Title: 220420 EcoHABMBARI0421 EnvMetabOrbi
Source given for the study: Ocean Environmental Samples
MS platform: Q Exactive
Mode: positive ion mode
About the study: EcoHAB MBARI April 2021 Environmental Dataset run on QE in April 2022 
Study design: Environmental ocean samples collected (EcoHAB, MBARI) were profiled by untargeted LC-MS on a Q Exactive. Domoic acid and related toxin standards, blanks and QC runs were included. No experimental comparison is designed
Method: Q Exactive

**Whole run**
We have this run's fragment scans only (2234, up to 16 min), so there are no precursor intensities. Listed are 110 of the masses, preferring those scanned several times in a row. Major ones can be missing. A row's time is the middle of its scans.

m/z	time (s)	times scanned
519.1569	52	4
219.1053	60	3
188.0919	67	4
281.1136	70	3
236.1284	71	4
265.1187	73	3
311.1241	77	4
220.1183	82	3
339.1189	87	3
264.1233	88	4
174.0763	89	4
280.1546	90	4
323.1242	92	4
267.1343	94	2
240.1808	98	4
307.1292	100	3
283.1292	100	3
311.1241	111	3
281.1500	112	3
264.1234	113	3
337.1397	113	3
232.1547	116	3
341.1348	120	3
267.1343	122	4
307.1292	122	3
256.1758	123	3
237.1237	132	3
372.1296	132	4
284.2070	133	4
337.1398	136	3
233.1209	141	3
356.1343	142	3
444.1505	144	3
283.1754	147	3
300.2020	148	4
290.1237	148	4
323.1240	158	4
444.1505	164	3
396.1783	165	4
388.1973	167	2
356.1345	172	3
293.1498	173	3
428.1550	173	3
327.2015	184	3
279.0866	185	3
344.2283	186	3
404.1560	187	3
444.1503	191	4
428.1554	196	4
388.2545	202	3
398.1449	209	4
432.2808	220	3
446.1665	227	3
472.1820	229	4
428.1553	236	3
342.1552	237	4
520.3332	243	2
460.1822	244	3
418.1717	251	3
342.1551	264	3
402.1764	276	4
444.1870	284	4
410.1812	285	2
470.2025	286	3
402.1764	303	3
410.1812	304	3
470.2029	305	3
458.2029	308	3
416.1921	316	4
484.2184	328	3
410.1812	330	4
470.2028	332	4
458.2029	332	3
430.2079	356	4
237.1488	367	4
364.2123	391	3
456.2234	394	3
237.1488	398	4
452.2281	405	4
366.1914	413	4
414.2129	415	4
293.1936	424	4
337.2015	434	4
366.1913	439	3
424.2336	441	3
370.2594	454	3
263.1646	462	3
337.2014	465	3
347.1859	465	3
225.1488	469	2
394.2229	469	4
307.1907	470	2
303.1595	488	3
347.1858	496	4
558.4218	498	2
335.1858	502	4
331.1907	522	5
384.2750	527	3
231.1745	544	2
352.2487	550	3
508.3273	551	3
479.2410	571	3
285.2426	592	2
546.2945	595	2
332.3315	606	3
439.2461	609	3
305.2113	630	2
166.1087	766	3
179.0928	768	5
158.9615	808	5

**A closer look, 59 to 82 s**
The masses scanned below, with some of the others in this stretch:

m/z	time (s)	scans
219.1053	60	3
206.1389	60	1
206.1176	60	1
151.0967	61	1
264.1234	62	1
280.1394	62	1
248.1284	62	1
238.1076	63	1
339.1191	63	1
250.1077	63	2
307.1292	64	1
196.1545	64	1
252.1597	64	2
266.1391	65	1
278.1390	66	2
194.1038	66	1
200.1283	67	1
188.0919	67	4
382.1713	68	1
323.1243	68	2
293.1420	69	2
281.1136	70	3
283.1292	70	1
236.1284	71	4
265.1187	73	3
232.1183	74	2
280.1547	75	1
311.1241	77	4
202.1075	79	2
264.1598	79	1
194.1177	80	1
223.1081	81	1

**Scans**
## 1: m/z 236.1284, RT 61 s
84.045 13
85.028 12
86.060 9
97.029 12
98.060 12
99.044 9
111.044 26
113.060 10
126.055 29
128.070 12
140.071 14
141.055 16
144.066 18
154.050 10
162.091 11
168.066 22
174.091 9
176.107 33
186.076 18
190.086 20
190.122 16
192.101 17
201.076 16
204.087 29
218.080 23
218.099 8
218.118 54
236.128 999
The ion is C13H18NO3+.
Peak assignments:
- 236.128: C13H18NO3+ (precursor)
- 218.118: C13H16NO2+ (loss of H2O)
- 192.101: C11H14NO2+ (loss of C2H4O)
- 190.122: C12H16NO+ (loss of CH2O2)
- 190.086: C11H12NO2+ (loss of C2H6O)
- 176.107: C11H14NO+ (loss of C2H4O2)
- 174.091: C11H12NO+ (loss of C2H6O2)
- 168.066: C8H10NO3+ (loss of C5H8)
- 162.091: C10H12NO+ (loss of C3H6O2)
- 154.050: C7H8NO3+ (loss of C6H10)
- 144.066: C6H10NO3+ (loss of C7H8)
- 141.055: C7H9O3+ (loss of C6H9N)
- 140.071: C7H10NO2+ (loss of C6H8O)
- 128.070: C6H10NO2+ (loss of C7H8O)
- 126.055: C6H8NO2+ (loss of C7H10O)
- 113.060: C6H9O2+ (loss of C7H9NO)
- 111.044: C6H7O2+ (loss of C7H11NO)
- 99.044: C5H7O2+ (loss of C8H11NO)
- 98.060: C5H8NO+ (loss of C8H10O2)
- 97.029: C5H5O2+ (loss of C8H13NO)
- 86.060: C4H8NO+ (loss of C9H10O2)
- 85.028: C4H5O2+ (loss of C9H13NO)
- 84.045: C4H6NO+ (loss of C9H12O2)

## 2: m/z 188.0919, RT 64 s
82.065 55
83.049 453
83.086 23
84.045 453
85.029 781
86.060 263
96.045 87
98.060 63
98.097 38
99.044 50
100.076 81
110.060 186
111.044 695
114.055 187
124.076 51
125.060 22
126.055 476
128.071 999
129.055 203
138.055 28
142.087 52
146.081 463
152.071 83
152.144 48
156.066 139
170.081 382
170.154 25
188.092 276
The ion is C8H14NO4+. Likely class: Organooxygen compounds.
Peak assignments:
- 188.092: C8H14NO4+ (precursor)
- 170.081: C8H12NO3+ (loss of H2O)
- 156.066: C7H10NO3+ (loss of CH4O)
- 152.071: C8H10NO2+ (loss of 2 H2O)
- 146.081: C6H12NO3+ (loss of C2H2O)
- 142.087: C7H12NO2+ (loss of CH2O2)
- 129.055: C6H9O3+ (loss of C2H5NO)
- 128.071: C6H10NO2+ (loss of C2H4O2)
- 126.055: C6H8NO2+ (loss of C2H6O2)
- 124.076: C7H10NO+ (loss of CH2O2 + H2O)
- 114.055: C5H8NO2+ (loss of C3H6O2)
- 111.044: C6H7O2+ (loss of C2H7NO2)
- 110.060: C6H8NO+ (loss of C2H6O3)
- 100.076: C5H10NO+ (loss of C3H4O3)
- 99.044: C5H7O2+ (loss of C3H7NO2)
- 98.060: C5H8NO+ (loss of C3H6O3)
- 96.045: C5H6NO+ (loss of C3H8O3)
- 86.060: C4H8NO+ (loss of C4H6O3)
- 85.029: C4H5O2+ (loss of C4H9NO2)
- 84.045: C4H6NO+ (loss of C4H8O3)
- 83.049: C5H7O+ (loss of C3H7NO3)
- 82.065: C5H8N+ (loss of C3H6O4)

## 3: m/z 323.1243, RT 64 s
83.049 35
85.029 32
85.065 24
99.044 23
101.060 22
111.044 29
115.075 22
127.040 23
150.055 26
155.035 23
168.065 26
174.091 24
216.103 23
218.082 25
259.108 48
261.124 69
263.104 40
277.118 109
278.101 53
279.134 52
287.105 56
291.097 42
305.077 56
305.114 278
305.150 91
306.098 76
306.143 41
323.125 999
The ion is C15H19N2O6+.
Peak assignments:
- 323.125: C15H19N2O6+ (precursor)
- 306.098: C15H16NO6+ (loss of NH3)
- 305.114: C15H17N2O5+ (loss of H2O)
- 291.097: C14H15N2O5+ (loss of CH4O)
- 279.134: C14H19N2O4+ (loss of CO2)
- 277.118: C14H17N2O4+ (loss of CH2O2)
- 261.124: C14H17N2O3+ (loss of CH2O3)
- 259.108: C14H15N2O3+ (loss of CH2O2 + H2O)
- 218.082: C12H12NO3+ (loss of C3H7NO3)
- 174.091: C11H12NO+ (loss of C4H7NO5)
- 168.065: C8H10NO3+ (loss of C7H9NO3)
- 155.035: C7H7O4+ (loss of C8H12N2O2)
- 150.055: C8H8NO2+ (loss of C7H11NO4)
- 127.040: C6H7O3+ (loss of C9H12N2O3)
- 115.075: C6H11O2+
- 111.044: C6H7O2+
- 101.060: C5H9O2+
- 99.044: C5H7O2+
- 85.065: C5H9O+
- 85.029: C4H5O2+
- 83.049: C5H7O+

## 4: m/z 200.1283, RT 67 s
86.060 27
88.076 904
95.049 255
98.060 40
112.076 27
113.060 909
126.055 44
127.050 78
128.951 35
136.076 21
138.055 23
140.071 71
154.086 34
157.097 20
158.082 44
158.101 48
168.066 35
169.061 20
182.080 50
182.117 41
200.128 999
The ion is C10H18NO3+.
Peak assignments:
- 200.128: C10H18NO3+ (precursor)
- 158.082: C7H12NO3+ (loss of C3H6)
- 140.071: C7H10NO2+ (loss of C3H8O)
- 126.055: C6H8NO2+ (loss of C4H10O)
- 113.060: C6H9O2+ (loss of C4H9NO)
- 98.060: C5H8NO+ (loss of C5H10O2)
- 95.049: C6H7O+ (loss of C4H11NO2)
- 88.076: C4H10NO+ (loss of C6H8O2)

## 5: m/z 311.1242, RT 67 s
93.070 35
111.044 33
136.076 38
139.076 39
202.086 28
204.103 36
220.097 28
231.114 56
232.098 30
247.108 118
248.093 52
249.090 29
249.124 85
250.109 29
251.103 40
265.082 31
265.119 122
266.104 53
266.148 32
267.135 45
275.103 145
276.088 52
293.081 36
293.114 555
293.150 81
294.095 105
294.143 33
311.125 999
Likely formula C14H18N2O6 ([M+H]+, ion C14H19N2O6+).
Peak assignments:
- 311.125: C14H19N2O6+ (precursor)
- 293.114: C14H17N2O5+ (loss of H2O)
- 275.103: C14H15N2O4+ (loss of 2 H2O)
- 267.135: C13H19N2O4+ (loss of CO2)
- 265.119: C13H17N2O4+ (loss of CH2O2)
- 265.082: C12H13N2O5+ (loss of C2H6O)
- 251.103: C12H15N2O4+ (loss of C2H4O2)
- 250.109: C13H16NO4+ (loss of CH3NO2)
- 249.124: C13H17N2O3+ (loss of CH2O3)
- 248.093: C13H14NO4+ (loss of CH5NO2)
- 247.108: C13H15N2O3+ (loss of CH2O2 + H2O)
- 232.098: C13H14NO3+ (loss of CH5NO3)
- 231.114: C13H15N2O2+ (loss of CH4O4)
- 220.097: C12H14NO3+ (loss of C2H5NO3)
- 204.103: C12H14NO2+ (loss of C2H5NO4)
- 202.086: C12H12NO2+ (loss of C2H7NO4)
- 139.076: C8H11O2+ (loss of C6H8N2O4)
- 136.076: C8H10NO+ (loss of C6H9NO5)
- 111.044: C6H7O2+
- 93.070: C7H9+

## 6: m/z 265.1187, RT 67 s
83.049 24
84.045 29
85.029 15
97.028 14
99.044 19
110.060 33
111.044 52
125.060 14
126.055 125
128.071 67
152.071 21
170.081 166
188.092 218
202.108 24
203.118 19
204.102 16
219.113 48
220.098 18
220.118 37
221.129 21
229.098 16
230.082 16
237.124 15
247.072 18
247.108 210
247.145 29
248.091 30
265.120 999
The ion is C13H17N2O4+.
Peak assignments:
- 265.120: C13H17N2O4+ (precursor)
- 247.108: C13H15N2O3+ (loss of H2O)
- 237.124: C12H17N2O3+ (loss of CO)
- 230.082: C13H12NO3+ (loss of H2O + NH3)
- 229.098: C13H13N2O2+ (loss of 2 H2O)
- 221.129: C12H17N2O2+ (loss of CO2)
- 220.098: C12H14NO3+ (loss of CH3NO)
- 219.113: C12H15N2O2+ (loss of CH2O2)
- 204.102: C12H14NO2+ (loss of CH3NO2)
- 203.118: C12H15N2O+ (loss of CH2O3)
- 188.092: C8H14NO4+ (loss of C5H3N)
- 170.081: C8H12NO3+ (loss of C5H5NO)
- 152.071: C8H10NO2+ (loss of C5H7NO2)
- 128.071: C6H10NO2+ (loss of C7H7NO2)
- 126.055: C6H8NO2+ (loss of C7H9NO2)
- 125.060: C7H9O2+ (loss of C6H8N2O2)
- 111.044: C6H7O2+ (loss of C7H10N2O2)
- 110.060: C6H8NO+ (loss of C7H9NO3)
- 99.044: C5H7O2+ (loss of C8H10N2O2)
- 97.028: C5H5O2+ (loss of C8H12N2O2)
- 85.029: C4H5O2+ (loss of C9H12N2O2)
- 84.045: C4H6NO+ (loss of C9H11NO3)
- 83.049: C5H7O+ (loss of C8H10N2O3)

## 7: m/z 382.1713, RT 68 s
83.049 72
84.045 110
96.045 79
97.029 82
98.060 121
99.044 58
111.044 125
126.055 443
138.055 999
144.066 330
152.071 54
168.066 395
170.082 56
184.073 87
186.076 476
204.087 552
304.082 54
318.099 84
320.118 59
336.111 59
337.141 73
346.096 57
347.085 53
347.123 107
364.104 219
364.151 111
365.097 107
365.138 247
Likely formula C15H27NO10 ([M+H]+, ion C15H28NO10+). Likely class: Organooxygen compounds.
Peak assignments:
- 204.087: C8H14NO5+ (loss of C7H14O5)
- 186.076: C8H12NO4+ (loss of C7H16O6)
- 170.082: C8H12NO3+
- 168.066: C8H10NO3+
- 152.071: C8H10NO2+
- 144.066: C6H10NO3+
- 138.055: C7H8NO2+
- 126.055: C6H8NO2+
- 111.044: C6H7O2+
- 99.044: C5H7O2+
- 98.060: C5H8NO+
- 97.029: C5H5O2+
- 96.045: C5H6NO+
- 84.045: C4H6NO+
- 83.049: C5H7O+

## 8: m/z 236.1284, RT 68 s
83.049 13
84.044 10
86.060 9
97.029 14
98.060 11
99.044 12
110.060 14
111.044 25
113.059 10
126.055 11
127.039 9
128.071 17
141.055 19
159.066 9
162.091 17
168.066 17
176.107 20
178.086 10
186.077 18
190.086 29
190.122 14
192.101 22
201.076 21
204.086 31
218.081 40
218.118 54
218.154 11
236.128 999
The ion is C13H18NO3+.
Peak assignments:
- 236.128: C13H18NO3+ (precursor)
- 218.118: C13H16NO2+ (loss of H2O)
- 192.101: C11H14NO2+ (loss of C2H4O)
- 190.122: C12H16NO+ (loss of CH2O2)
- 190.086: C11H12NO2+ (loss of C2H6O)
- 178.086: C10H12NO2+ (loss of C3H6O)
- 176.107: C11H14NO+ (loss of C2H4O2)
- 168.066: C8H10NO3+ (loss of C5H8)
- 162.091: C10H12NO+ (loss of C3H6O2)
- 141.055: C7H9O3+ (loss of C6H9N)
- 128.071: C6H10NO2+ (loss of C7H8O)
- 127.039: C6H7O3+ (loss of C7H11N)
- 126.055: C6H8NO2+ (loss of C7H10O)
- 113.059: C6H9O2+ (loss of C7H9NO)
- 111.044: C6H7O2+ (loss of C7H11NO)
- 110.060: C6H8NO+ (loss of C7H10O2)
- 99.044: C5H7O2+ (loss of C8H11NO)
- 98.060: C5H8NO+ (loss of C8H10O2)
- 97.029: C5H5O2+ (loss of C8H13NO)
- 86.060: C4H8NO+ (loss of C9H10O2)
- 84.044: C4H6NO+ (loss of C9H12O2)
- 83.049: C5H7O+ (loss of C8H11NO2)

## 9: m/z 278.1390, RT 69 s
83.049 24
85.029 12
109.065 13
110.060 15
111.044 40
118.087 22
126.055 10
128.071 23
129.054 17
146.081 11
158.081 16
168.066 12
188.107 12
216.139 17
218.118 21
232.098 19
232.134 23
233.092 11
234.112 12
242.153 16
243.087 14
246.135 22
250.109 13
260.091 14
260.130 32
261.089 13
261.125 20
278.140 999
The ion is C15H20NO4+.
Peak assignments:
- 278.140: C15H20NO4+ (precursor)
- 232.134: C14H18NO2+ (loss of CH2O2)
- 232.098: C13H14NO3+ (loss of C2H6O)
- 218.118: C13H16NO2+ (loss of C2H4O2)
- 216.139: C14H18NO+ (loss of CH2O3)
- 188.107: C12H14NO+ (loss of C3H6O3)
- 168.066: C8H10NO3+ (loss of C7H10O)
- 158.081: C7H12NO3+ (loss of C8H8O)
- 146.081: C6H12NO3+ (loss of C9H8O)
- 129.054: C6H9O3+ (loss of C9H11NO)
- 128.071: C6H10NO2+ (loss of C9H10O2)
- 126.055: C6H8NO2+ (loss of C9H12O2)
- 118.087: C5H12NO2+ (loss of C10H8O2)
- 111.044: C6H7O2+ (loss of C9H13NO2)
- 110.060: C6H8NO+ (loss of C9H12O3)
- 109.065: C7H9O+ (loss of C8H11NO3)
- 85.029: C4H5O2+ (loss of C11H15NO2)
- 83.049: C5H7O+ (loss of C10H13NO3)

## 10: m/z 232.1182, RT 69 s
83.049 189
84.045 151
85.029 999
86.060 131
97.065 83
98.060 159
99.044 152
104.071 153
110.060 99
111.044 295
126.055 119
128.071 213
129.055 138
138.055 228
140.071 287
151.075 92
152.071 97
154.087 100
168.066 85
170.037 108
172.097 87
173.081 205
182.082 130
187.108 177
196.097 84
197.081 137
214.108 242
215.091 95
The ion is C10H18NO5+.
Peak assignments:
- 215.091: C10H15O5+ (loss of NH3)
- 214.108: C10H16NO4+ (loss of H2O)
- 197.081: C10H13O4+ (loss of H2O + NH3)
- 196.097: C10H14NO3+ (loss of 2 H2O)
- 182.082: C9H12NO3+
- 173.081: C8H13O4+ (loss of C2H5NO)
- 172.097: C8H14NO3+ (loss of C2H4O2)
- 168.066: C8H10NO3+
- 154.087: C8H12NO2+ (loss of C2H6O3)
- 152.071: C8H10NO2+
- 151.075: C9H11O2+
- 140.071: C7H10NO2+ (loss of C3H8O3)
- 138.055: C7H8NO2+
- 129.055: C6H9O3+ (loss of C4H9NO2)
- 128.071: C6H10NO2+ (loss of C4H8O3)
- 126.055: C6H8NO2+ (loss of C4H10O3)
- 111.044: C6H7O2+ (loss of C4H11NO3)
- 110.060: C6H8NO+ (loss of C4H10O4)
- 104.071: C4H10NO2+ (loss of C6H8O3)
- 99.044: C5H7O2+ (loss of C5H11NO3)
- 98.060: C5H8NO+ (loss of C5H10O4)
- 97.065: C6H9O+ (loss of C4H9NO4)
- 86.060: C4H8NO+ (loss of C6H10O4)
- 85.029: C4H5O2+ (loss of C6H13NO3)
- 84.045: C4H6NO+ (loss of C6H12O4)
- 83.049: C5H7O+ (loss of C5H11NO4)

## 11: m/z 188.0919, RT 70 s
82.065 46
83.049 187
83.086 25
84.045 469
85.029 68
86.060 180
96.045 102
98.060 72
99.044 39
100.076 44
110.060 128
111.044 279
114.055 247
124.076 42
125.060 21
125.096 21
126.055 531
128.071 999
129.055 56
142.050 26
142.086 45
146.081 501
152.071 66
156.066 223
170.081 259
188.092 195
The ion is C8H14NO4+. Possibly formed in the source.
Peak assignments:
- 188.092: C8H14NO4+ (precursor)
- 170.081: C8H12NO3+ (loss of H2O)
- 156.066: C7H10NO3+ (loss of CH4O)
- 152.071: C8H10NO2+ (loss of 2 H2O)
- 146.081: C6H12NO3+ (loss of C2H2O)
- 142.086: C7H12NO2+ (loss of CH2O2)
- 129.055: C6H9O3+ (loss of C2H5NO)
- 128.071: C6H10NO2+ (loss of C2H4O2)
- 126.055: C6H8NO2+ (loss of C2H6O2)
- 124.076: C7H10NO+ (loss of CH2O2 + H2O)
- 114.055: C5H8NO2+ (loss of C3H6O2)
- 111.044: C6H7O2+ (loss of C2H7NO2)
- 110.060: C6H8NO+ (loss of C2H6O3)
- 100.076: C5H10NO+ (loss of C3H4O3)
- 98.060: C5H8NO+ (loss of C3H6O3)
- 96.045: C5H6NO+ (loss of C3H8O3)
- 86.060: C4H8NO+ (loss of C4H6O3)
- 85.029: C4H5O2+ (loss of C4H9NO2)
- 84.045: C4H6NO+ (loss of C4H8O3)
- 83.049: C5H7O+ (loss of C3H7NO3)
- 82.065: C5H8N+ (loss of C3H6O4)

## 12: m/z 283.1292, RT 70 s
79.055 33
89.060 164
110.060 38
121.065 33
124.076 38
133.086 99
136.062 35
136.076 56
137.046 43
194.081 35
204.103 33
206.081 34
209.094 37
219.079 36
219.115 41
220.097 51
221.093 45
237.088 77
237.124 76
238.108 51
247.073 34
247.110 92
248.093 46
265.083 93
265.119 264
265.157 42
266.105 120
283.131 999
The ion is C13H19N2O5+.
Peak assignments:
- 283.131: C13H19N2O5+ (precursor)
- 265.119: C13H17N2O4+ (loss of H2O)
- 248.093: C13H14NO4+ (loss of H2O + NH3)
- 238.108: C12H16NO4+ (loss of CH3NO)
- 237.124: C12H17N2O3+ (loss of CH2O2)
- 237.088: C11H13N2O4+ (loss of C2H6O)
- 221.093: C11H13N2O3+ (loss of C2H6O2)
- 220.097: C12H14NO3+ (loss of CH5NO2)
- 206.081: C11H12NO3+ (loss of C2H7NO2)
- 204.103: C12H14NO2+ (loss of CH5NO3)
- 194.081: C10H12NO3+ (loss of C3H7NO2)
- 136.076: C8H10NO+ (loss of C5H9NO4)
- 133.086: C6H13O3+ (loss of C7H6N2O2)
- 124.076: C7H10NO+ (loss of C6H9NO4)
- 121.065: C8H9O+ (loss of C5H10N2O4)
- 110.060: C6H8NO+ (loss of C7H11NO4)
- 89.060: C4H9O2+ (loss of C9H10N2O3)
- 79.055: C6H7+

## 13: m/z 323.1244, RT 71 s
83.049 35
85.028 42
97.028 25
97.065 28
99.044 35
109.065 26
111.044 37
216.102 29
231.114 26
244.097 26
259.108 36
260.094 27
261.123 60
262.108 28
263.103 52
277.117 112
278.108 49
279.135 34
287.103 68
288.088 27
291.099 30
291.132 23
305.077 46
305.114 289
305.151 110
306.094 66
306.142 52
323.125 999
The ion is C15H19N2O6+.
Peak assignments:
- 323.125: C15H19N2O6+ (precursor)
- 305.114: C15H17N2O5+ (loss of H2O)
- 291.099: C14H15N2O5+ (loss of CH4O)
- 287.103: C15H15N2O4+ (loss of 2 H2O)
- 279.135: C14H19N2O4+ (loss of CO2)
- 263.103: C13H15N2O4+ (loss of C2H4O2)
- 262.108: C14H16NO4+ (loss of CH3NO2)
- 261.123: C14H17N2O3+ (loss of CH2O3)
- 259.108: C14H15N2O3+ (loss of CH2O2 + H2O)
- 244.097: C14H14NO3+ (loss of CH5NO3)
- 231.114: C13H15N2O2+ (loss of C2H4O4)
- 216.102: C13H14NO2+ (loss of C2H5NO4)
- 111.044: C6H7O2+
- 109.065: C7H9O+
- 99.044: C5H7O2+
- 97.065: C6H9O+
- 97.028: C5H5O2+
- 85.028: C4H5O2+
- 83.049: C5H7O+

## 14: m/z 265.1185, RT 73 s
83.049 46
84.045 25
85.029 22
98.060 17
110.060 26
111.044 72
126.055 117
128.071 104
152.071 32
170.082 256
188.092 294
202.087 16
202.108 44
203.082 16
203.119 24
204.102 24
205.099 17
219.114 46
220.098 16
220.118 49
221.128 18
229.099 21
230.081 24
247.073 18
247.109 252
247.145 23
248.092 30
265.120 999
The ion is C13H17N2O4+.
Peak assignments:
- 265.120: C13H17N2O4+ (precursor)
- 248.092: C13H14NO4+ (loss of NH3)
- 247.109: C13H15N2O3+ (loss of H2O)
- 230.081: C13H12NO3+ (loss of H2O + NH3)
- 221.128: C12H17N2O2+ (loss of CO2)
- 220.098: C12H14NO3+ (loss of CH3NO)
- 204.102: C12H14NO2+ (loss of CH3NO2)
- 203.119: C12H15N2O+ (loss of CH2O3)
- 203.082: C11H11N2O2+ (loss of C2H6O2)
- 202.087: C12H12NO2+ (loss of CH5NO2)
- 188.092: C8H14NO4+ (loss of C5H3N)
- 170.082: C8H12NO3+ (loss of C5H5NO)
- 152.071: C8H10NO2+ (loss of C5H7NO2)
- 128.071: C6H10NO2+ (loss of C7H7NO2)
- 126.055: C6H8NO2+ (loss of C7H9NO2)
- 111.044: C6H7O2+ (loss of C7H10N2O2)
- 110.060: C6H8NO+ (loss of C7H9NO3)
- 98.060: C5H8NO+ (loss of C8H9NO3)
- 85.029: C4H5O2+ (loss of C9H12N2O2)
- 84.045: C4H6NO+ (loss of C9H11NO3)
- 83.049: C5H7O+ (loss of C8H10N2O3)

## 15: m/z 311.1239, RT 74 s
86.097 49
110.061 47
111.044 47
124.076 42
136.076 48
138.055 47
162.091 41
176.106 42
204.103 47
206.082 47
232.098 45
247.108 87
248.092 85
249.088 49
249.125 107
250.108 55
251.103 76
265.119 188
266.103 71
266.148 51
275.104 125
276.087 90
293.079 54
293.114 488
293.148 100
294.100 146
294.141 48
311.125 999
Likely formula C14H18N2O6 ([M+H]+, ion C14H19N2O6+).
Peak assignments:
- 311.125: C14H19N2O6+ (precursor)
- 293.114: C14H17N2O5+ (loss of H2O)
- 276.087: C14H14NO5+ (loss of H2O + NH3)
- 266.103: C13H16NO5+ (loss of CH3NO)
- 265.119: C13H17N2O4+ (loss of CH2O2)
- 251.103: C12H15N2O4+ (loss of C2H4O2)
- 250.108: C13H16NO4+ (loss of CH3NO2)
- 249.125: C13H17N2O3+ (loss of CH2O3)
- 249.088: C12H13N2O4+ (loss of C2H6O2)
- 248.092: C13H14NO4+ (loss of CH5NO2)
- 247.108: C13H15N2O3+ (loss of CH2O2 + H2O)
- 232.098: C13H14NO3+ (loss of CH5NO3)
- 206.082: C11H12NO3+ (loss of C3H7NO3)
- 204.103: C12H14NO2+ (loss of C2H5NO4)
- 162.091: C10H12NO+ (loss of C4H7NO5)
- 138.055: C7H8NO2+ (loss of C7H11NO4)
- 136.076: C8H10NO+ (loss of C6H9NO5)
- 124.076: C7H10NO+ (loss of C7H9NO5)
- 111.044: C6H7O2+
- 110.061: C6H8NO+
- 86.097: C5H12N+

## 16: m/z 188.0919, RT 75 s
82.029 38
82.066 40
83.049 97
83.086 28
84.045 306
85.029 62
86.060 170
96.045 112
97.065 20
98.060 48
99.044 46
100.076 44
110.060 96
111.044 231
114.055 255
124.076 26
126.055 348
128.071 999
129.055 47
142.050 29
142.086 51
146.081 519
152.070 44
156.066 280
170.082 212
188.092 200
The ion is C8H14NO4+. Possibly formed in the source.
Peak assignments:
- 188.092: C8H14NO4+ (precursor)
- 170.082: C8H12NO3+ (loss of H2O)
- 156.066: C7H10NO3+ (loss of CH4O)
- 152.070: C8H10NO2+ (loss of 2 H2O)
- 146.081: C6H12NO3+ (loss of C2H2O)
- 142.086: C7H12NO2+ (loss of CH2O2)
- 129.055: C6H9O3+ (loss of C2H5NO)
- 128.071: C6H10NO2+ (loss of C2H4O2)
- 126.055: C6H8NO2+ (loss of C2H6O2)
- 114.055: C5H8NO2+ (loss of C3H6O2)
- 111.044: C6H7O2+ (loss of C2H7NO2)
- 110.060: C6H8NO+ (loss of C2H6O3)
- 100.076: C5H10NO+ (loss of C3H4O3)
- 99.044: C5H7O2+ (loss of C3H7NO2)
- 98.060: C5H8NO+ (loss of C3H6O3)
- 96.045: C5H6NO+ (loss of C3H8O3)
- 86.060: C4H8NO+ (loss of C4H6O3)
- 85.029: C4H5O2+ (loss of C4H9NO2)
- 84.045: C4H6NO+ (loss of C4H8O3)
- 83.049: C5H7O+ (loss of C3H7NO3)
- 82.066: C5H8N+ (loss of C3H6O4)

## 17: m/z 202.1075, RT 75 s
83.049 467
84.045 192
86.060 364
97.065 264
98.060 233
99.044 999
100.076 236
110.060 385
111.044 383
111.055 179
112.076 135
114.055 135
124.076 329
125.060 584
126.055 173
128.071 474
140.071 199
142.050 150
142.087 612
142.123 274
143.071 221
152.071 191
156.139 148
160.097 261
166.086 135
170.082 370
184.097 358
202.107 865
The ion is C9H16NO4+.
Peak assignments:
- 202.107: C9H16NO4+ (precursor)
- 184.097: C9H14NO3+ (loss of H2O)
- 170.082: C8H12NO3+ (loss of CH4O)
- 166.086: C9H12NO2+ (loss of 2 H2O)
- 160.097: C7H14NO3+ (loss of C2H2O)
- 152.071: C8H10NO2+
- 143.071: C7H11O3+ (loss of C2H5NO)
- 142.087: C7H12NO2+ (loss of C2H4O2)
- 142.050: C6H8NO3+ (loss of C3H8O)
- 140.071: C7H10NO2+ (loss of C2H6O2)
- 128.071: C6H10NO2+ (loss of C3H6O2)
- 126.055: C6H8NO2+ (loss of C3H8O2)
- 125.060: C7H9O2+ (loss of C2H7NO2)
- 124.076: C7H10NO+ (loss of C2H6O3)
- 114.055: C5H8NO2+ (loss of C4H8O2)
- 112.076: C6H10NO+ (loss of C3H6O3)
- 111.044: C6H7O2+ (loss of C3H9NO2)
- 110.060: C6H8NO+ (loss of C3H8O3)
- 100.076: C5H10NO+ (loss of C4H6O3)
- 99.044: C5H7O2+ (loss of C4H9NO2)
- 98.060: C5H8NO+ (loss of C4H8O3)
- 97.065: C6H9O+ (loss of C3H7NO3)
- 86.060: C4H8NO+ (loss of C5H8O3)
- 84.045: C4H6NO+ (loss of C5H10O3)
- 83.049: C5H7O+ (loss of C4H9NO3)

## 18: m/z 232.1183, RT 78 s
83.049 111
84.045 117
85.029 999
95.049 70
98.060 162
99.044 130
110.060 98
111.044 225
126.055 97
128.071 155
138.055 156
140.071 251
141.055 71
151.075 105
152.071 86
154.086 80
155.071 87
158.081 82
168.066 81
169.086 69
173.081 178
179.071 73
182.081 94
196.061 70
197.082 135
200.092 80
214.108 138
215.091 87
The ion is C10H18NO5+.
Peak assignments:
- 215.091: C10H15O5+ (loss of NH3)
- 214.108: C10H16NO4+ (loss of H2O)
- 200.092: C9H14NO4+ (loss of CH4O)
- 197.082: C10H13O4+ (loss of H2O + NH3)
- 182.081: C9H12NO3+
- 179.071: C10H11O3+ (loss of 2 H2O + NH3)
- 173.081: C8H13O4+ (loss of C2H5NO)
- 169.086: C9H13O3+ (loss of CH5NO2)
- 168.066: C8H10NO3+
- 158.081: C7H12NO3+ (loss of C3H6O2)
- 155.071: C8H11O3+ (loss of C2H7NO2)
- 154.086: C8H12NO2+ (loss of C2H6O3)
- 152.071: C8H10NO2+
- 151.075: C9H11O2+
- 141.055: C7H9O3+ (loss of C3H9NO2)
- 140.071: C7H10NO2+ (loss of C3H8O3)
- 138.055: C7H8NO2+
- 128.071: C6H10NO2+ (loss of C4H8O3)
- 126.055: C6H8NO2+ (loss of C4H10O3)
- 111.044: C6H7O2+ (loss of C4H11NO3)
- 110.060: C6H8NO+ (loss of C4H10O4)
- 99.044: C5H7O2+ (loss of C5H11NO3)
- 98.060: C5H8NO+ (loss of C5H10O4)
- 95.049: C6H7O+ (loss of C4H11NO4)
- 85.029: C4H5O2+ (loss of C6H13NO3)
- 84.045: C4H6NO+ (loss of C6H12O4)
- 83.049: C5H7O+ (loss of C5H11NO4)

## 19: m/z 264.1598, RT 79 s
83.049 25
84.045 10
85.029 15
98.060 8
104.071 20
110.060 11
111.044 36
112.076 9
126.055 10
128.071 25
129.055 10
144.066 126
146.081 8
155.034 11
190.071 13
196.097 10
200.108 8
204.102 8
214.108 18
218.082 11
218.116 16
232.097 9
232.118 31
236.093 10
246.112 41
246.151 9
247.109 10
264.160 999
The ion is C15H22NO3+.
Peak assignments:
- 264.160: C15H22NO3+ (precursor)
- 204.102: C12H14NO2+ (loss of C3H8O)
- 200.108: C13H14NO+
- 196.097: C10H14NO3+ (loss of C5H8)
- 146.081: C6H12NO3+ (loss of C9H10)
- 144.066: C6H10NO3+ (loss of C9H12)
- 129.055: C6H9O3+ (loss of C9H13N)
- 128.071: C6H10NO2+ (loss of C9H12O)
- 126.055: C6H8NO2+ (loss of C9H14O)
- 112.076: C6H10NO+ (loss of C9H12O2)
- 111.044: C6H7O2+ (loss of C9H15NO)
- 110.060: C6H8NO+ (loss of C9H14O2)
- 104.071: C4H10NO2+ (loss of C11H12O)
- 98.060: C5H8NO+ (loss of C10H14O2)
- 85.029: C4H5O2+ (loss of C11H17NO)
- 84.045: C4H6NO+ (loss of C11H16O2)
- 83.049: C5H7O+ (loss of C10H15NO2)

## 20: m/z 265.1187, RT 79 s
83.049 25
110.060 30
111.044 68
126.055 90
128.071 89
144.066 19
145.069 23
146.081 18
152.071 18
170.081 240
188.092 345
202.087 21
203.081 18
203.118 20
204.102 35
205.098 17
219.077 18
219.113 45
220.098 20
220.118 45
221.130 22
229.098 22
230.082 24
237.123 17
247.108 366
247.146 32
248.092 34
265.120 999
The ion is C13H17N2O4+.
Peak assignments:
- 265.120: C13H17N2O4+ (precursor)
- 248.092: C13H14NO4+ (loss of NH3)
- 247.108: C13H15N2O3+ (loss of H2O)
- 237.123: C12H17N2O3+ (loss of CO)
- 230.082: C13H12NO3+ (loss of H2O + NH3)
- 229.098: C13H13N2O2+ (loss of 2 H2O)
- 219.113: C12H15N2O2+ (loss of CH2O2)
- 219.077: C11H11N2O3+ (loss of C2H6O)
- 205.098: C11H13N2O2+ (loss of C2H4O2)
- 204.102: C12H14NO2+ (loss of CH3NO2)
- 203.118: C12H15N2O+ (loss of CH2O3)
- 203.081: C11H11N2O2+ (loss of C2H6O2)
- 202.087: C12H12NO2+ (loss of CH5NO2)
- 188.092: C8H14NO4+ (loss of C5H3N)
- 170.081: C8H12NO3+ (loss of C5H5NO)
- 152.071: C8H10NO2+ (loss of C5H7NO2)
- 146.081: C6H12NO3+ (loss of C7H5NO)
- 144.066: C6H10NO3+ (loss of C7H7NO)
- 128.071: C6H10NO2+ (loss of C7H7NO2)
- 126.055: C6H8NO2+ (loss of C7H9NO2)
- 111.044: C6H7O2+ (loss of C7H10N2O2)
- 110.060: C6H8NO+ (loss of C7H9NO3)
- 83.049: C5H7O+ (loss of C8H10N2O3)

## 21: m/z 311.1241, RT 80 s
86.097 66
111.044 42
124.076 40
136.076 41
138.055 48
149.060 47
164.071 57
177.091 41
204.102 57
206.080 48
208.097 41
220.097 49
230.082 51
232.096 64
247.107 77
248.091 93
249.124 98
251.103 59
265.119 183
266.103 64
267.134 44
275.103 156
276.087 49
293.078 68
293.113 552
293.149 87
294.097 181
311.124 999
Likely formula C14H18N2O6 ([M+H]+, ion C14H19N2O6+).
Peak assignments:
- 311.124: C14H19N2O6+ (precursor)
- 294.097: C14H16NO6+ (loss of NH3)
- 293.113: C14H17N2O5+ (loss of H2O)
- 276.087: C14H14NO5+ (loss of H2O + NH3)
- 275.103: C14H15N2O4+ (loss of 2 H2O)
- 267.134: C13H19N2O4+ (loss of CO2)
- 266.103: C13H16NO5+ (loss of CH3NO)
- 265.119: C13H17N2O4+ (loss of CH2O2)
- 251.103: C12H15N2O4+ (loss of C2H4O2)
- 249.124: C13H17N2O3+ (loss of CH2O3)
- 247.107: C13H15N2O3+ (loss of CH2O2 + H2O)
- 232.096: C13H14NO3+ (loss of CH5NO3)
- 230.082: C13H12NO3+
- 220.097: C12H14NO3+ (loss of C2H5NO3)
- 208.097: C11H14NO3+ (loss of C3H5NO3)
- 204.102: C12H14NO2+ (loss of C2H5NO4)
- 177.091: C11H13O2+ (loss of C3H6N2O4)
- 164.071: C9H10NO2+ (loss of C5H9NO4)
- 149.060: C9H9O2+ (loss of C5H10N2O4)
- 138.055: C7H8NO2+ (loss of C7H11NO4)
- 136.076: C8H10NO+ (loss of C6H9NO5)
- 124.076: C7H10NO+ (loss of C7H9NO5)
- 111.044: C6H7O2+
- 86.097: C5H12N+

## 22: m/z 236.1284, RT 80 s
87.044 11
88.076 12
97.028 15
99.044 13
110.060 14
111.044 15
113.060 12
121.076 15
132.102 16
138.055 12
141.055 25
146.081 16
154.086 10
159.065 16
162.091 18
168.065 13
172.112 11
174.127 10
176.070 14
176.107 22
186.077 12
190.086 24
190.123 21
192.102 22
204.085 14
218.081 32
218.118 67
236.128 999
The ion is C13H18NO3+.
Peak assignments:
- 236.128: C13H18NO3+ (precursor)
- 218.118: C13H16NO2+ (loss of H2O)
- 192.102: C11H14NO2+ (loss of C2H4O)
- 190.123: C12H16NO+ (loss of CH2O2)
- 190.086: C11H12NO2+ (loss of C2H6O)
- 176.107: C11H14NO+ (loss of C2H4O2)
- 176.070: C10H10NO2+ (loss of C3H8O)
- 174.127: C12H16N+ (loss of CH2O3)
- 172.112: C12H14N+ (loss of CH2O2 + H2O)
- 168.065: C8H10NO3+ (loss of C5H8)
- 162.091: C10H12NO+ (loss of C3H6O2)
- 154.086: C8H12NO2+ (loss of C5H6O)
- 146.081: C6H12NO3+ (loss of C7H6)
- 141.055: C7H9O3+ (loss of C6H9N)
- 138.055: C7H8NO2+ (loss of C6H10O)
- 132.102: C6H14NO2+ (loss of C7H4O)
- 113.060: C6H9O2+ (loss of C7H9NO)
- 111.044: C6H7O2+ (loss of C7H11NO)
- 110.060: C6H8NO+ (loss of C7H10O2)
- 99.044: C5H7O2+ (loss of C8H11NO)
- 97.028: C5H5O2+ (loss of C8H13NO)
- 88.076: C4H10NO+ (loss of C9H8O2)
- 87.044: C4H7O2+ (loss of C9H11NO)

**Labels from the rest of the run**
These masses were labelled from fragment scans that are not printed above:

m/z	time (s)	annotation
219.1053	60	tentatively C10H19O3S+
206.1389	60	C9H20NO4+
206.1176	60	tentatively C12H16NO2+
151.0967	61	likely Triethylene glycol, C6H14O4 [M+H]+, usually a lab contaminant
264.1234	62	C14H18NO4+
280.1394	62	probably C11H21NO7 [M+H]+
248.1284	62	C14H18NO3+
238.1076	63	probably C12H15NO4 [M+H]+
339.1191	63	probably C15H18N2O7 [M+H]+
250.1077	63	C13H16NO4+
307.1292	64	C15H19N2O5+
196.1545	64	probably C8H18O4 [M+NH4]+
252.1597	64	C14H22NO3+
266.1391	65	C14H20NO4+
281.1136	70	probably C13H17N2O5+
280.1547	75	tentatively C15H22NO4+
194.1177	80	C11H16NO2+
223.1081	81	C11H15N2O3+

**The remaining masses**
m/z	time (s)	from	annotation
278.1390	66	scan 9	C15H20NO4+
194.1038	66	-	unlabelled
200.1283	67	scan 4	C10H18NO3+
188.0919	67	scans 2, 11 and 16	C8H14NO4+
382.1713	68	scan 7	probably C15H27NO10 [M+H]+
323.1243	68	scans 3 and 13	C15H19N2O6+
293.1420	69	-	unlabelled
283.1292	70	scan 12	C13H19N2O5+
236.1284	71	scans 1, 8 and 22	C13H18NO3+
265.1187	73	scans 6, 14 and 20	C13H17N2O4+
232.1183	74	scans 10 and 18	C10H18NO5+
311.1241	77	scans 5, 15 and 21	probably C14H18N2O6 [M+H]+
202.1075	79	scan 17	C9H16NO4+
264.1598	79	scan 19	C15H22NO3+